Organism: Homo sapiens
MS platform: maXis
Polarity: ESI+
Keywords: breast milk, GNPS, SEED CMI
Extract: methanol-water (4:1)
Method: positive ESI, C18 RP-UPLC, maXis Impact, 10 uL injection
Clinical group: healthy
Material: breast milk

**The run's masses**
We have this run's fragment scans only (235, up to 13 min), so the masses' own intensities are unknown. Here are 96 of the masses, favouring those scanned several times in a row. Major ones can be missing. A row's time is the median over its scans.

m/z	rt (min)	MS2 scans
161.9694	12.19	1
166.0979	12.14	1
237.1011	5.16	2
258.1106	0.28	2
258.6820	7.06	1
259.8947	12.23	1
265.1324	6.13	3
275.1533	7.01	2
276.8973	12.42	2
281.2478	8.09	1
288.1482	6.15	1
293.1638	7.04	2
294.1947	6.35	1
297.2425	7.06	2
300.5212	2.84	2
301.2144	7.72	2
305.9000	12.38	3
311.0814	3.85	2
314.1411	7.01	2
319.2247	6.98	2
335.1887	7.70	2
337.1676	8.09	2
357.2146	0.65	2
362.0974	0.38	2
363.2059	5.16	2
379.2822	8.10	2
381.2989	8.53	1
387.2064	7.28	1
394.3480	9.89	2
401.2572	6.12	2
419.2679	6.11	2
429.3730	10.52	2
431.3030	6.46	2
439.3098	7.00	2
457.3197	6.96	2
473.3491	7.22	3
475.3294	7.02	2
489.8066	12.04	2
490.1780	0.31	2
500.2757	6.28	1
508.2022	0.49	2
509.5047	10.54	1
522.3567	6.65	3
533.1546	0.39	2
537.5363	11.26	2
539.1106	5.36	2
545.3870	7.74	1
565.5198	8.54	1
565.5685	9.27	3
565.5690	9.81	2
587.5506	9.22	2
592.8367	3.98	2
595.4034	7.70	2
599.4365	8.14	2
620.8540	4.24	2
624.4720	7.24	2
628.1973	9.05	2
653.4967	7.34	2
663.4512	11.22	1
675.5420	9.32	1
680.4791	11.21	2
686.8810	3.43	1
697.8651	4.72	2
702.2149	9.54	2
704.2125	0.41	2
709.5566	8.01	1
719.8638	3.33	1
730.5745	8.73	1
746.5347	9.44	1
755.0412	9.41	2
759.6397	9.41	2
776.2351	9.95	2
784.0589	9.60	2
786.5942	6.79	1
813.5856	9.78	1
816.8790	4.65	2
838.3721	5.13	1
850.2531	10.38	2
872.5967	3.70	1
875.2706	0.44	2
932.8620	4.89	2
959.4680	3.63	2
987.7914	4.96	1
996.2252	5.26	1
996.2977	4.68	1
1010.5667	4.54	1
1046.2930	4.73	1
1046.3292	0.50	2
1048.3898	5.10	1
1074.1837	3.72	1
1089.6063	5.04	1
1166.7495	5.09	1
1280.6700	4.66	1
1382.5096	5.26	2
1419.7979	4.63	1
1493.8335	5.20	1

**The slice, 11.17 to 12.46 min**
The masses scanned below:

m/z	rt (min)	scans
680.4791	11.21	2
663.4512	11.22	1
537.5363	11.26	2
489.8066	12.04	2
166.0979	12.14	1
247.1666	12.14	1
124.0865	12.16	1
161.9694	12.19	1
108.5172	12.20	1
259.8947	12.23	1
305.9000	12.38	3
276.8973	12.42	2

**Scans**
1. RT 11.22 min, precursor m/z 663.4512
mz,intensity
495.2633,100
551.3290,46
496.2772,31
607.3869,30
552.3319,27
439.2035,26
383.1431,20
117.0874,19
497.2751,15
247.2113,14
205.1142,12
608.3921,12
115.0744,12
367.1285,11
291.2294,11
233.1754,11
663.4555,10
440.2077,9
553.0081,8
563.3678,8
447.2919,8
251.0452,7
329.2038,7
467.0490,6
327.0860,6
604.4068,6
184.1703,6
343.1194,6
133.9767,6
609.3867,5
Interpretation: Likely Tris(2,4-di-tert-butylphenyl)phosphate, CC(C)(C)c1ccc(OP(=O)(Oc2ccc(C(C)(C)C)cc2C(C)(C)C)Oc2ccc(C(C)(C)C)cc2C(C)(C)C)c(C(C)(C)C)c1 (C42H63O4P, [M+H]+).

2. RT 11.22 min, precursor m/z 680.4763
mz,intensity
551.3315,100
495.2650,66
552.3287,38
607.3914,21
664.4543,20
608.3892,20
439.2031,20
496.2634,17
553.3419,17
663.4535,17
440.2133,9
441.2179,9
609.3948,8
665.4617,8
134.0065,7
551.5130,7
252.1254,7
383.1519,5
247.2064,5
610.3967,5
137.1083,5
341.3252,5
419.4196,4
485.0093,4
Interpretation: Comes out with scan 1, and together they fit one molecule, C42H63O4P, as [M+H]+ there and [M+NH4]+ here. That would make the ion C42H67NO4P+.
Assigned peaks: 663.4535 C42H64O4P+; 608.3892 C37H55NO4P+; 607.3914 C38H56O4P+; 553.3419 C34H50O4P+; 496.2634 C29H39NO4P+; 495.2650 C30H40O4P+; 441.2179 C26H34O4P+; 439.2031 C26H32O4P+; 247.2064 C17H27O+

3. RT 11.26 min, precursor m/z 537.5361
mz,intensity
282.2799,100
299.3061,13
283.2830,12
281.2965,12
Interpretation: [M+H]+ of C34H68N2O2; a weak lead is N-[2-(hexadecanoylamino)ethyl]hexadecanamide, CCCCCCCCCCCCCCCC(=O)NCCNC(=O)CCCCCCCCCCCCCCC or something close to it. Class: Fatty Acyls.
Assigned peaks: 299.3061 C18H39N2O+; 282.2799 C18H36NO+; 281.2965 C18H37N2+

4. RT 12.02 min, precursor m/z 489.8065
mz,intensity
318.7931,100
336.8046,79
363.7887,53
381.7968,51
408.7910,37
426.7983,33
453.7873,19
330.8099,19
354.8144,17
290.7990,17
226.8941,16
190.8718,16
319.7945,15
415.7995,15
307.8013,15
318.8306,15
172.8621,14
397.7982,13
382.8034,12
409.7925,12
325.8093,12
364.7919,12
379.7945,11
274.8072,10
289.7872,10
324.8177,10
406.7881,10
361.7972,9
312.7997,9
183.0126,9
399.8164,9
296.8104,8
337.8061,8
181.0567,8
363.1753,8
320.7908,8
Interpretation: Reads as inorganic or metal-containing ion. A better scan would help confirm this.

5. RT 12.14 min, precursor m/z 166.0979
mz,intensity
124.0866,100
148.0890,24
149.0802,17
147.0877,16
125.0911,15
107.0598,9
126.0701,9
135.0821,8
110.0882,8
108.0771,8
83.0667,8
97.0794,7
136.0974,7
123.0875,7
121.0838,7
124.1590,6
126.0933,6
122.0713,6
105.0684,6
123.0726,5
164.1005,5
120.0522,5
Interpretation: Ion C8H12N3O+, likely [M+H]+ of C8H11N3O; structure open. A better scan would help confirm this.
Assigned peaks: 124.0866 C6H10N3+; 122.0713 C6H8N3+; 107.0598 C6H7N2+
Possible structures for C8H11N3O [M+H]+ (probability): N-(2,5-dimethylpyrimidin-4-yl)acetamide, CC(=O)Nc1nc(C)ncc1C (in silico) (0.08); CC(=O)Nc1cnc(C)nc1C (in silico) (0.04); CC(=O)Nc1nc(C)cnc1C (in silico) (0.03); none of these (0.85)

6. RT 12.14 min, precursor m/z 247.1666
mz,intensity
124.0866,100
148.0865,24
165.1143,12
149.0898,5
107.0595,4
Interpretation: The ion is C12H19N6+. A better scan would help confirm this.
Assigned peaks: 165.1143 C8H13N4+; 148.0865 C8H10N3+; 124.0866 C6H10N3+; 107.0595 C6H7N2+

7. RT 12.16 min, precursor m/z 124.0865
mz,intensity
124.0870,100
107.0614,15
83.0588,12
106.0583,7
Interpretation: The ion is C6H10N3+.

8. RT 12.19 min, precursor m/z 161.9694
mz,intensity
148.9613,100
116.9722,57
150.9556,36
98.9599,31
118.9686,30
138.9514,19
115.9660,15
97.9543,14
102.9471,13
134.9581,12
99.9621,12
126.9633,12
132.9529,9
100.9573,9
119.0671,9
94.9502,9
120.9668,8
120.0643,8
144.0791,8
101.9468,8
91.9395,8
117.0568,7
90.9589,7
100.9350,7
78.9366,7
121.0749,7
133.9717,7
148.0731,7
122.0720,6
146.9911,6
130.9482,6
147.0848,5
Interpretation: Reads as inorganic or metal-containing ion.

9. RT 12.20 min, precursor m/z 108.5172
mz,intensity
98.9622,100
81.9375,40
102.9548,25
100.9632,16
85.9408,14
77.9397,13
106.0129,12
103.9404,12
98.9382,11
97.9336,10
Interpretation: Reads as inorganic or metal-containing ion.

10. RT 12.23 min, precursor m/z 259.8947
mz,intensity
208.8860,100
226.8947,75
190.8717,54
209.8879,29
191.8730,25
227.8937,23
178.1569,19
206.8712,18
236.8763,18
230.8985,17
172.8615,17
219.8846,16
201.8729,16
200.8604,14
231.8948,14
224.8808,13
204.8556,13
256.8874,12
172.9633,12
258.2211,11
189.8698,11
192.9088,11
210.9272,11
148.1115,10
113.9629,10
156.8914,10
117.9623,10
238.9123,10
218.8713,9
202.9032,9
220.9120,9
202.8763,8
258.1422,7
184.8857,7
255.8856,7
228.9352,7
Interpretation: Reads as inorganic or metal-containing ion.

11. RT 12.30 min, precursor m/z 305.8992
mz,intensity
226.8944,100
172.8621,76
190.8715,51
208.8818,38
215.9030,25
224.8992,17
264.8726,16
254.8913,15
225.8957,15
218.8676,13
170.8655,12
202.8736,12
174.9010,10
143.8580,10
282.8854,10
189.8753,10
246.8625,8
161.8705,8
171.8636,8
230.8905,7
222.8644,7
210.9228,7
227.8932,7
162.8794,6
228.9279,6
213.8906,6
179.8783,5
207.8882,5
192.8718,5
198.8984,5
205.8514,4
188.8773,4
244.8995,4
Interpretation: Reads as inorganic or metal-containing ion.

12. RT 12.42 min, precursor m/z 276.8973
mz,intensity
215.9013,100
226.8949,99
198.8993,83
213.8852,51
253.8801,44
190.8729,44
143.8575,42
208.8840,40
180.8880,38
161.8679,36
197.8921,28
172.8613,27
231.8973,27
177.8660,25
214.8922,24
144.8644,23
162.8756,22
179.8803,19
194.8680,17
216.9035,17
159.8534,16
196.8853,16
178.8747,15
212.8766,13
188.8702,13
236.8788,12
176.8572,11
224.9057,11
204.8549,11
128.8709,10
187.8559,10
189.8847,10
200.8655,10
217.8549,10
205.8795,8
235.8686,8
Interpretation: Reads as inorganic or metal-containing ion.

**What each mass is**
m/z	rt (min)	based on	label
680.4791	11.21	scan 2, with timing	probably [M+NH4]+ of the molecule that gives 663.4512 (likely Tris(2,4-di-tert-butylphenyl)phosphate), usually a lab contaminant
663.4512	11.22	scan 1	likely Tris(2,4-di-tert-butylphenyl)phosphate, C42H63O4P [M+H]+, usually a lab contaminant
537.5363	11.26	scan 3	tentatively N-[2-(hexadecanoylamino)ethyl]hexadecanamide or an isomer, C34H68N2O2 [M+H]+, usually a lab contaminant
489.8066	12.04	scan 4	probably an inorganic or metal-containing ion
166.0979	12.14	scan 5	probably C8H11N3O [M+H]+
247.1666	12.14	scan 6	probably C12H19N6+
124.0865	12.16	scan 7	probably C6H10N3+
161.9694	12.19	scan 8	probably an inorganic or metal-containing ion
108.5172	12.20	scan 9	probably an inorganic or metal-containing ion
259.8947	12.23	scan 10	probably an inorganic or metal-containing ion
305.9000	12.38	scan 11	probably an inorganic or metal-containing ion
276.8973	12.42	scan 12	probably an inorganic or metal-containing ion

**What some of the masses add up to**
- At 11.22 min, 2 masses probably come from one molecule, likely Tris(2,4-di-tert-butylphenyl)phosphate (C42H63O4P), usually a lab contaminant: 663.4512 [M+H]+ and 680.4791 [M+NH4]+.